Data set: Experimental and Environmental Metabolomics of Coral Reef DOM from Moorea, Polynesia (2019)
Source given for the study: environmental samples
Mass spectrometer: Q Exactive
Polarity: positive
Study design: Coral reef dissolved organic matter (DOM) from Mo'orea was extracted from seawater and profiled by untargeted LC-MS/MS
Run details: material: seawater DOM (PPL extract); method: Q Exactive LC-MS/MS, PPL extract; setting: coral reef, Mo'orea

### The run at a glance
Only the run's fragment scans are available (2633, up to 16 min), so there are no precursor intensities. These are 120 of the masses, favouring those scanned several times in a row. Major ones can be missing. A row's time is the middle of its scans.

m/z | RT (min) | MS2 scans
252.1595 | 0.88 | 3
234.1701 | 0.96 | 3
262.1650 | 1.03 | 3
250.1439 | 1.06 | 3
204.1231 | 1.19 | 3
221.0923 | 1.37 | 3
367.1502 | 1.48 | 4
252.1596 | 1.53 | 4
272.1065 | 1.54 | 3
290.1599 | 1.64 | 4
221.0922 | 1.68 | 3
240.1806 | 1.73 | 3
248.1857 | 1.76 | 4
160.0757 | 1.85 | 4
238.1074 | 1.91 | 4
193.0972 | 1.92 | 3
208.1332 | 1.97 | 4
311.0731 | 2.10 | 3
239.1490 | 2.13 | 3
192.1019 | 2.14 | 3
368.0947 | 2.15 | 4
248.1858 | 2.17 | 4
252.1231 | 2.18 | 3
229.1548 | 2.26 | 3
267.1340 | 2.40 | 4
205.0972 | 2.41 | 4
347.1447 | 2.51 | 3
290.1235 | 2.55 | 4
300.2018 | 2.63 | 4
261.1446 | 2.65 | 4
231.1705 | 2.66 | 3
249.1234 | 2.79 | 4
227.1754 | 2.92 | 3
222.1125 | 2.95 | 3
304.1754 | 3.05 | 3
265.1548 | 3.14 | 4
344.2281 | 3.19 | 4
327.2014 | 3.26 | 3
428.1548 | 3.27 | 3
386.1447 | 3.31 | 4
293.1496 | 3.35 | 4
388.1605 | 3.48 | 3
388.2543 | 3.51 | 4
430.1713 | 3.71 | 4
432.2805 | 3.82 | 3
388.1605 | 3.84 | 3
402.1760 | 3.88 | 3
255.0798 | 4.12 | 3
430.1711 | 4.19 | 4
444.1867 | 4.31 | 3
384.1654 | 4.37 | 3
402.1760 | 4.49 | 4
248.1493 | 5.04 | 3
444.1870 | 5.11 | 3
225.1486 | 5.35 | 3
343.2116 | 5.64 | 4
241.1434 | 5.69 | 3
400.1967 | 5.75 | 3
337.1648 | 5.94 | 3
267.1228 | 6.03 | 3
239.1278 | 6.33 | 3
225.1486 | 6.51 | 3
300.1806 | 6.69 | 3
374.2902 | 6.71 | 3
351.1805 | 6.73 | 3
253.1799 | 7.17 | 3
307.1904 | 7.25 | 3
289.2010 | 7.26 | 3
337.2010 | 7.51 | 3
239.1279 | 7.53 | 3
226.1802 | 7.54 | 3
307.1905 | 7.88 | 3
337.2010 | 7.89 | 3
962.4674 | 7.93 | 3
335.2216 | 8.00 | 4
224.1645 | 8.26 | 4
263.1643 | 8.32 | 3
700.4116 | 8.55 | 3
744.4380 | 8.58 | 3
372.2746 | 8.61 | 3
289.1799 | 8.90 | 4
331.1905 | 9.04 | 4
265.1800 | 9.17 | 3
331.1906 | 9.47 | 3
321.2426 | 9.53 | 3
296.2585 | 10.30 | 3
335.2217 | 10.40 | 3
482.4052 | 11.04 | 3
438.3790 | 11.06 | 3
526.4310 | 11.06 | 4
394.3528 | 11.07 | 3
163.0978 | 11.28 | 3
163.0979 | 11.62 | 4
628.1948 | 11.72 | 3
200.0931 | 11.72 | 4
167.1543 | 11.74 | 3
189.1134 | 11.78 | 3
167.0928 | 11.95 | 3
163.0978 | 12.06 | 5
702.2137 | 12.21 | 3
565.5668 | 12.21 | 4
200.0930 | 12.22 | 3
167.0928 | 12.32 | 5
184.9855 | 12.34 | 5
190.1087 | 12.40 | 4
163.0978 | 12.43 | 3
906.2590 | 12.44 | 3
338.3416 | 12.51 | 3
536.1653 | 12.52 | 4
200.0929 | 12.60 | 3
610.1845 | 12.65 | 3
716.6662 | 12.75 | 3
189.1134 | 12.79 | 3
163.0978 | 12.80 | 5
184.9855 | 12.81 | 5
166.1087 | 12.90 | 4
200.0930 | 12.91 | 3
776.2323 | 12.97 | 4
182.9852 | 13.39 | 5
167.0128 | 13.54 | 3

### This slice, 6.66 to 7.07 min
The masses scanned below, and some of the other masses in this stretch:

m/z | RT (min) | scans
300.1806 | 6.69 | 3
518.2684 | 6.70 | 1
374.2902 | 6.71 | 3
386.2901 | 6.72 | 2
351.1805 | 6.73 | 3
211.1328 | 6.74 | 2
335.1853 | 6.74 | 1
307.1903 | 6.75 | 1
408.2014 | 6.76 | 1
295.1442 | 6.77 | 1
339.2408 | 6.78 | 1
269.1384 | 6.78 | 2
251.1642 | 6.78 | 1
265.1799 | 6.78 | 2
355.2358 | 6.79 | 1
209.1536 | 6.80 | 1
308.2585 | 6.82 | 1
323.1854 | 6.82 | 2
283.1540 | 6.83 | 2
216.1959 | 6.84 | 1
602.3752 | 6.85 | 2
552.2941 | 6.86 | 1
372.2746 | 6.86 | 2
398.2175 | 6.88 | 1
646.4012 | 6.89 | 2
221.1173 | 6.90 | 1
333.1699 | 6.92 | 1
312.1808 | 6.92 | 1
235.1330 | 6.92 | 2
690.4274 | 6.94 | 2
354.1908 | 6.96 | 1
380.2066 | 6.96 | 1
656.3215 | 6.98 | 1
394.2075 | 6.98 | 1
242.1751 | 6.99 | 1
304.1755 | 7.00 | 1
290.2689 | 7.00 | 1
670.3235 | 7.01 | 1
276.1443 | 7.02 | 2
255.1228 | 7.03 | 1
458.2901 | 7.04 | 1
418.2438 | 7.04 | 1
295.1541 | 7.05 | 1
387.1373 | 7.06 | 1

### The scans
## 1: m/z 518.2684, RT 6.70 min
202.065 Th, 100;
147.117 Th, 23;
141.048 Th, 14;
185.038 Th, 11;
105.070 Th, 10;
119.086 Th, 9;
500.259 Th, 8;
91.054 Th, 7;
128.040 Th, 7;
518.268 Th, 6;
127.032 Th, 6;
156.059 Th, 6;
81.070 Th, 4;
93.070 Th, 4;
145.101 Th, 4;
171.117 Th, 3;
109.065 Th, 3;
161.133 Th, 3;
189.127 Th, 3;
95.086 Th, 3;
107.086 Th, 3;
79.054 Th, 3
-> Ranked ion formulas (unconfirmed): C27H40N3O5S+ 0.75. The first would be C27H39N3O5S as [M+H]+. Fragments with one fitting formula: 147.117 C11H15+, 119.086 C9H11+, 105.070 C8H9+, 91.054 C7H7+.

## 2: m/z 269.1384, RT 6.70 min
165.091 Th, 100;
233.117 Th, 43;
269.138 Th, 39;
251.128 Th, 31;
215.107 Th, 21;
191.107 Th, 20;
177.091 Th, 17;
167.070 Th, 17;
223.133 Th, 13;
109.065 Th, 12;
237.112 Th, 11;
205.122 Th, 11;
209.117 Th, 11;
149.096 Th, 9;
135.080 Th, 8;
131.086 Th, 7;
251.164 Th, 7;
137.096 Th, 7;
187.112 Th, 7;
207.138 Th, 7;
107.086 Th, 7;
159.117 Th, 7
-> Ion formula C14H21O5+; adduct and structure open.

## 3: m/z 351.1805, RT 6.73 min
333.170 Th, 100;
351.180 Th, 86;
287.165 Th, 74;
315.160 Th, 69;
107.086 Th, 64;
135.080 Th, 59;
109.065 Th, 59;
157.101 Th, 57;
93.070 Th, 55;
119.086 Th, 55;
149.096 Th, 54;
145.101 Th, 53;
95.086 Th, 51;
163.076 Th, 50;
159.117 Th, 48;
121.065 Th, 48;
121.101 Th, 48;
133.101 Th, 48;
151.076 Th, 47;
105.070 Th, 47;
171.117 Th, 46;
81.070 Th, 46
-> Likely formula C19H26O6 ([M+H]+, ion C19H27O6+).

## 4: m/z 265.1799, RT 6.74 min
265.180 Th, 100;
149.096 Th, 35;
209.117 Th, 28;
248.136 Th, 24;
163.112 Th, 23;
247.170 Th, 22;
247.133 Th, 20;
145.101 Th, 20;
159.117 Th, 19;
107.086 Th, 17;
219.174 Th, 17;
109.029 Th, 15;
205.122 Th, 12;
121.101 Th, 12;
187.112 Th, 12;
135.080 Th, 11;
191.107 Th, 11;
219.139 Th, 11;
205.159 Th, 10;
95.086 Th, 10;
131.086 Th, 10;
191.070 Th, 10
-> Ion formula C16H25O3+; adduct and structure open.

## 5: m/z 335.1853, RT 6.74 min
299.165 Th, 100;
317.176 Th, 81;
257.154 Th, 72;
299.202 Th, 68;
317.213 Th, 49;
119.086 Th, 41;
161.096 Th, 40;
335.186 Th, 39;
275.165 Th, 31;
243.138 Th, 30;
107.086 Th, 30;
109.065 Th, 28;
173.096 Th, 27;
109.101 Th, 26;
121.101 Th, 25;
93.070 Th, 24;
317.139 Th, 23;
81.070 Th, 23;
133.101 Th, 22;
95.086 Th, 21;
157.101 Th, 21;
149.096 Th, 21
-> Ion formula C19H27O5+; adduct and structure open.

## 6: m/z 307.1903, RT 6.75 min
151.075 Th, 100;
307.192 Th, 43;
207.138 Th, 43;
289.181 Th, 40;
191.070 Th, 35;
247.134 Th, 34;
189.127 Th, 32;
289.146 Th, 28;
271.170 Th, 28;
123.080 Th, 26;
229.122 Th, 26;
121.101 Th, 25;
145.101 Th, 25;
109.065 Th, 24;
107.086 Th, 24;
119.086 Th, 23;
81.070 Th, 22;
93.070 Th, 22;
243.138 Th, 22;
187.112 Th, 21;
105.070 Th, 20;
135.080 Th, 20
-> Ion formula C18H27O4+; adduct and structure open.

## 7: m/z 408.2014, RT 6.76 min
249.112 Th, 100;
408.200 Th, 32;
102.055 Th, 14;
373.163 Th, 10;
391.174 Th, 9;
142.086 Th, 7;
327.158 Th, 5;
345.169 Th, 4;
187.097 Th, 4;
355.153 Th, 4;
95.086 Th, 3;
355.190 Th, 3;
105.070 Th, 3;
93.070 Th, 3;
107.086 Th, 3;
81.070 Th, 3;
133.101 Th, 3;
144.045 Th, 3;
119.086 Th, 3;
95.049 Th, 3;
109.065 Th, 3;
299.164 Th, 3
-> Assigned product ions: 391.174 C21H27O7+, 327.158 C20H23O4+, 249.112 C14H17O4+, 187.097 C9H15O4+. Ion formula probably C21H30NO7+.

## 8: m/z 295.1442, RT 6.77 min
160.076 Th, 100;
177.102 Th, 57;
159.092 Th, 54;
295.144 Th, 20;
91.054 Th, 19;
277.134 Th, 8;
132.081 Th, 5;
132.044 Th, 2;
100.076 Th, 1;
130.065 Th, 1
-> Likely formula C18H18N2O2 ([M+H]+, ion C18H19N2O2+).
Candidates for C18H18N2O2 [M+H]+, with the chance of each:
- O=C(Cc1ccccc1)NCCc1c[nH]c2ccc(O)cc12 (in silico), p=0.06
- N-[2-(2-oxo-1,3-dihydroindol-3-yl)ethyl]-2-phenylacetamide, O=C(Cc1ccccc1)NCCC1C(=O)Nc2ccccc21, p=0.04
- none of these, p=0.90

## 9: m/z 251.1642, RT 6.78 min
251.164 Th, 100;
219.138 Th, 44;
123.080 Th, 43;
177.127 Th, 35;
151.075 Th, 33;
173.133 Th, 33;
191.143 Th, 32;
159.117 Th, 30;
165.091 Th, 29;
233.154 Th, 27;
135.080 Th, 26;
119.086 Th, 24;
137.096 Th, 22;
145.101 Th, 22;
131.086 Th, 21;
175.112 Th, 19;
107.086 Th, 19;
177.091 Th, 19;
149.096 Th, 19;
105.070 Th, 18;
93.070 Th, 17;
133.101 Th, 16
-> Fragment formulas: 219.138 C14H19O2+, 177.127 C12H17O+, 123.080 C8H11O+. Likely formula C15H22O3 ([M+H]+, ion C15H23O3+).

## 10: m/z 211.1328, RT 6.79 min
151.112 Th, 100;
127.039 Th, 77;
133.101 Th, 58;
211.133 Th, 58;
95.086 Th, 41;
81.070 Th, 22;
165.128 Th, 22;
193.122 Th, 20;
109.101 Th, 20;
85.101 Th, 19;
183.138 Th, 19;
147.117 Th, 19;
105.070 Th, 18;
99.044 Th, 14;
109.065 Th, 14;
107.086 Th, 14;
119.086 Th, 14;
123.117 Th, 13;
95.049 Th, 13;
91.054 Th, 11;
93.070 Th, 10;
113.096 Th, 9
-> Peaks explained: 151.112 C10H15O+, 127.039 C6H7O3+. Ion formula C12H19O3+; adduct and structure open.

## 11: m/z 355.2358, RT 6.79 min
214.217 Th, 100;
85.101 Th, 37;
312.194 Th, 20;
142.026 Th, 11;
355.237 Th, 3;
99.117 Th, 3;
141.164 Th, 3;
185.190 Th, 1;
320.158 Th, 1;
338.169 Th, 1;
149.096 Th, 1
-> Losses from the precursor: C2H8NO4P to 214.217. Fragments with one fitting formula: 85.101 C6H13+.

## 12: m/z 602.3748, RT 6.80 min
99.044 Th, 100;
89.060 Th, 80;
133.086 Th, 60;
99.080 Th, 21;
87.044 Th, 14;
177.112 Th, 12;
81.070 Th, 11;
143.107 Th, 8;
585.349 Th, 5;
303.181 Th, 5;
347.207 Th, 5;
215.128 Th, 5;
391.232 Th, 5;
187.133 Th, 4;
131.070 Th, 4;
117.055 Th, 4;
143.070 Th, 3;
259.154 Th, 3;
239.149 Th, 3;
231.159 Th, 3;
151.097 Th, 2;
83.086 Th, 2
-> Likely formula C27H52O13 ([M+NH4]+, ion C27H56NO13+).

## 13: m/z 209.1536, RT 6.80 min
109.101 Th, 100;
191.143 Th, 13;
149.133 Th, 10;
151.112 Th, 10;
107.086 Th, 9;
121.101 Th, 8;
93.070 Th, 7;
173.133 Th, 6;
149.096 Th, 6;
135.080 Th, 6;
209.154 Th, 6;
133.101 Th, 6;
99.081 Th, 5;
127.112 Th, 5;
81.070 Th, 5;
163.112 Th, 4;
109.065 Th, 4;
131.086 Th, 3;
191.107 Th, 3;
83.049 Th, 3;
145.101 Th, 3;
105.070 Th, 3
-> Ion formula C13H21O2+; adduct and structure open.

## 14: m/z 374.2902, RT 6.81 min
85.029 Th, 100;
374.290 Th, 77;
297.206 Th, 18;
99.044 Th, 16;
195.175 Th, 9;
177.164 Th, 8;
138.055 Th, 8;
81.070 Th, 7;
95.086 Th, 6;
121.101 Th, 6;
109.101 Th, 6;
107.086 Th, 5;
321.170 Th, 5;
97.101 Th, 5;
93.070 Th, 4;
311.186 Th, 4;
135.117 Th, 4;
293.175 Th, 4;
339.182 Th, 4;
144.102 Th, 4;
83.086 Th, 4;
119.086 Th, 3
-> CAR 13:0;O, C20H39NO5, [M+H]+; acylcarnitine by its class-specific fragments.

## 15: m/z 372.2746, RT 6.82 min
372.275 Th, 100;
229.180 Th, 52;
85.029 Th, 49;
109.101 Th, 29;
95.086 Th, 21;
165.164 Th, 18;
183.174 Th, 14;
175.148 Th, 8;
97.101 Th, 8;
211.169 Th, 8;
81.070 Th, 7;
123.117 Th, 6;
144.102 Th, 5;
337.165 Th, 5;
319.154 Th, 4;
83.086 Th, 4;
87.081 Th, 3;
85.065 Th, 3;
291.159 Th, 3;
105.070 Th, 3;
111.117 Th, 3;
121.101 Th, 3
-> Fragments: 229.180 C13H25O3+, 109.101 C8H13+, 85.029 C4H5O2+. Fragments are those of a acylcarnitine. Mass fits CAR 13:1;O, C20H37NO5, as [M+H]+. Only the carbons, unsaturation and extra oxygens of the chain are known.

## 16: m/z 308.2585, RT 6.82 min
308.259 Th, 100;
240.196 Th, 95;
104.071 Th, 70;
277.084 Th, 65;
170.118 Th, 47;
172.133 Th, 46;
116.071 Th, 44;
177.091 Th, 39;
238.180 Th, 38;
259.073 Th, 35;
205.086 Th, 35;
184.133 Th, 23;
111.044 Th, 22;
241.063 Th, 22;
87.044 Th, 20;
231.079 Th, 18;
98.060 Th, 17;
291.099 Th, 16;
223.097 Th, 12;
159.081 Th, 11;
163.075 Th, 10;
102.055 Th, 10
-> Ion formula C19H34NO2+; adduct and structure open. This scan alone may not settle the call.

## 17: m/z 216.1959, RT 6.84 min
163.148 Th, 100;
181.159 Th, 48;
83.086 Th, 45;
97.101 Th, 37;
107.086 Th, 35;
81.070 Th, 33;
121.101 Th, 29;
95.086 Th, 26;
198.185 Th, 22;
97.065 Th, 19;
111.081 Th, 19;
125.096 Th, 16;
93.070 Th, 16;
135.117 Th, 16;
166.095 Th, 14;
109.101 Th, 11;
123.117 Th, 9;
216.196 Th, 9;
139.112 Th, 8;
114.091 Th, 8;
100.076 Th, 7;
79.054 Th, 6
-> Assigned ions: 181.159 C12H21O+, 163.148 C12H19+, 83.086 C6H11+. Ion formula C12H26NO2+; adduct and structure open.

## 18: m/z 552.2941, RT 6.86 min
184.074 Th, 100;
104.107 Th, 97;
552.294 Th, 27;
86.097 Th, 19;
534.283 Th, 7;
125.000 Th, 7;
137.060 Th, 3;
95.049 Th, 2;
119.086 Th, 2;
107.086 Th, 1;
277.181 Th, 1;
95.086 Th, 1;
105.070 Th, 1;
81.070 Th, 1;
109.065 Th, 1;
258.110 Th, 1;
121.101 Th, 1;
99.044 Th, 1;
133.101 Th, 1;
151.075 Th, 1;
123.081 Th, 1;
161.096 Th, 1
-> Ranked ion formulas (unconfirmed): C25H47NO10P+ 0.71. The first would be C25H46NO10P as [M+H]+. Fragments with one fitting formula: 104.107 C5H14NO+, 86.097 C5H12N+.

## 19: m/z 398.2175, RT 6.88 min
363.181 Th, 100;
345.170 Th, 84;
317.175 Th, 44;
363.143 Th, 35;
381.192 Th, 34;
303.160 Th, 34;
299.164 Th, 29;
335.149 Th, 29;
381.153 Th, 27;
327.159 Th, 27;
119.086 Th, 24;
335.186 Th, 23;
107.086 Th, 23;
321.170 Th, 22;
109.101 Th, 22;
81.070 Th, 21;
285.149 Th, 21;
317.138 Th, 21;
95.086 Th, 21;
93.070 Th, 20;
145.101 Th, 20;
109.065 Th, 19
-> Likely formula C20H28O7 ([M+NH4]+, ion C20H32NO7+).

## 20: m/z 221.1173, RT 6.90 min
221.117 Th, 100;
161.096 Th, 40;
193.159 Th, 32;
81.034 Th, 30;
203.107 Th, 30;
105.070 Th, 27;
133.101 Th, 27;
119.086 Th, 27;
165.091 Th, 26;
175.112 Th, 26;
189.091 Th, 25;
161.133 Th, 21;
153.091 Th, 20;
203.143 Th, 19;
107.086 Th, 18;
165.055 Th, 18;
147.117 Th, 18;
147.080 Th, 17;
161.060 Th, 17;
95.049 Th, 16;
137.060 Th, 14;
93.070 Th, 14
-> Ion formula C13H17O3+; adduct and structure open.

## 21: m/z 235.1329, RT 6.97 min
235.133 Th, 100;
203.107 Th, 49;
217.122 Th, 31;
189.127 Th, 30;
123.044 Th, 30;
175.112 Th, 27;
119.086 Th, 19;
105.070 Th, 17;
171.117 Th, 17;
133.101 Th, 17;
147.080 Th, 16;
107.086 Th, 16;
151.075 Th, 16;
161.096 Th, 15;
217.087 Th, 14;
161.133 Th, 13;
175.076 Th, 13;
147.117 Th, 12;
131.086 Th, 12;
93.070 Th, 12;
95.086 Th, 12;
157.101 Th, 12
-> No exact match. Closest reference: parthenolide, C=C1C(=O)OC2C1CCC(C)=CCCC1(C)OC21 ([M+H]+ 249.1485), shifted by -14.0157 (-CH2). (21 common, 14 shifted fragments) Likely C14H18O3, observed as [M+H]+. The link is tentative.

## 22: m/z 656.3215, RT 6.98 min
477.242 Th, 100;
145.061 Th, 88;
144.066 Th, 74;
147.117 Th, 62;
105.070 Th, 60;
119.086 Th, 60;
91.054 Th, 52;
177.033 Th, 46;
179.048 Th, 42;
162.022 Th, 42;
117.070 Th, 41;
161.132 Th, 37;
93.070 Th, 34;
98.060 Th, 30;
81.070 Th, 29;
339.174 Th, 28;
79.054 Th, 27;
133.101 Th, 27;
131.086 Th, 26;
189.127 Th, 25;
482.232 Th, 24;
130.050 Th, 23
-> Fragments with one fitting formula: 147.117 C11H15+, 145.061 C5H9N2O3+, 144.066 C6H10NO3+, 119.086 C9H11+, 105.070 C8H9+.

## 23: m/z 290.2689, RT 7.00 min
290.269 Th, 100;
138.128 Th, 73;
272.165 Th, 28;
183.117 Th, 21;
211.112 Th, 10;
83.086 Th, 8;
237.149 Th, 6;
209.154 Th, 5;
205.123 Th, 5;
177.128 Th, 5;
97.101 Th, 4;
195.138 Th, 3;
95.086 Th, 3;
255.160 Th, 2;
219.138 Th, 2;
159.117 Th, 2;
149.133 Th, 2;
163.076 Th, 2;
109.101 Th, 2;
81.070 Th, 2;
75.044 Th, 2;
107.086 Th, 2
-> Likely formula C16H35NO3 ([M+H]+, ion C16H36NO3+). This scan alone may not settle the call.

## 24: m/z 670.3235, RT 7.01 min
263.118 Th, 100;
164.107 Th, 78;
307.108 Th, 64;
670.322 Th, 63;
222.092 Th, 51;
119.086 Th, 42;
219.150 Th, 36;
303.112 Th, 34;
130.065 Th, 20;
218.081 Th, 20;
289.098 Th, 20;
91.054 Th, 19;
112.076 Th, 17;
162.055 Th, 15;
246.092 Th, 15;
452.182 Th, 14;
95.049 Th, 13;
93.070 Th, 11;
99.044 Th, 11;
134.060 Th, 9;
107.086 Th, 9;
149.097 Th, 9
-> Fragments with one fitting formula: 164.107 C10H14NO+, 130.065 C9H8N+, 119.086 C9H11+, 112.076 C6H10NO+, 91.054 C7H7+.

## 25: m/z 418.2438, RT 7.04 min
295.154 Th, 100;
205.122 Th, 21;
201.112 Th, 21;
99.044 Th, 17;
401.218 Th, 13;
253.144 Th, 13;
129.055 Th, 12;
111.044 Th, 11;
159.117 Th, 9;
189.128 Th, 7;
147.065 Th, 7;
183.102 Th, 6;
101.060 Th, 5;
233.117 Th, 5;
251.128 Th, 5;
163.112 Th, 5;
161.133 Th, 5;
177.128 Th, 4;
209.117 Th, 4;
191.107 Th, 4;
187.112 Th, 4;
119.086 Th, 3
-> Ion formula C20H36NO8+; adduct and structure open.

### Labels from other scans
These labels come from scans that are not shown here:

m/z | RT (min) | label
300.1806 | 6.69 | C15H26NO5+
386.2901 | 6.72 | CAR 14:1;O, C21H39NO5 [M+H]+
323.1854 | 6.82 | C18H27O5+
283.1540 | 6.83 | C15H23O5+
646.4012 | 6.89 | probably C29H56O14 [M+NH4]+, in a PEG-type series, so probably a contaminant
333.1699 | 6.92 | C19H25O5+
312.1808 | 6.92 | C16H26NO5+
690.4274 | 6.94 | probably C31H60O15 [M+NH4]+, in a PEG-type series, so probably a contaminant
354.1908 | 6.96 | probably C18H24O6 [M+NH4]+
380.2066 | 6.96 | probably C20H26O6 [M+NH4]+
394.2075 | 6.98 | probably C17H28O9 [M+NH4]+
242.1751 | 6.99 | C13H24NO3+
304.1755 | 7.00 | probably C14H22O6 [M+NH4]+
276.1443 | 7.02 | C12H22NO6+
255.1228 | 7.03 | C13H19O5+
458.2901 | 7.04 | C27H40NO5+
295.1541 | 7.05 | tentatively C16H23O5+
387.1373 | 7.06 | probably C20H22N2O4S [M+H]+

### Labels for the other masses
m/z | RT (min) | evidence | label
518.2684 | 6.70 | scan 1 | unlabelled
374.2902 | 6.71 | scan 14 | CAR 13:0;O, C20H39NO5 [M+H]+
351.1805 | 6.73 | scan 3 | probably C19H26O6 [M+H]+
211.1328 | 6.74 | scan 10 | C12H19O3+
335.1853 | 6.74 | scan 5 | C19H27O5+
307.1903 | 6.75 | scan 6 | C18H27O4+
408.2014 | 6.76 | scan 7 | tentatively C21H30NO7+
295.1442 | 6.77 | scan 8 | probably C18H18N2O2 [M+H]+
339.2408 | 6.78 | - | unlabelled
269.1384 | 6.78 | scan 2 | C14H21O5+
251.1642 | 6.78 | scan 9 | probably C15H22O3 [M+H]+
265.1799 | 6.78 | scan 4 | C16H25O3+
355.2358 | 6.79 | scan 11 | unlabelled
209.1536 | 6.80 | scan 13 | C13H21O2+
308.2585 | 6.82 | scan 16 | probably C19H34NO2+
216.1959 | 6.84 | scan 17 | C12H26NO2+
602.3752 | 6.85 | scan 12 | probably C27H52O13 [M+NH4]+, in a PEG-type series, so probably a contaminant
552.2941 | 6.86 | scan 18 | unlabelled
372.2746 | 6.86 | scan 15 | CAR 13:1;O, C20H37NO5 [M+H]+
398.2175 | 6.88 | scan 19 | probably C20H28O7 [M+NH4]+
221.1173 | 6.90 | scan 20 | C13H17O3+
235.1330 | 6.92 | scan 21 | probably C14H18O3 [M+H]+
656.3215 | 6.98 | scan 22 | unlabelled
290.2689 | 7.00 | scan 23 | probably C16H35NO3 [M+H]+
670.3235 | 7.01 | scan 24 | unlabelled
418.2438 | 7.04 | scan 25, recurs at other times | C20H36NO8+ (perhaps background, or a peak's tail)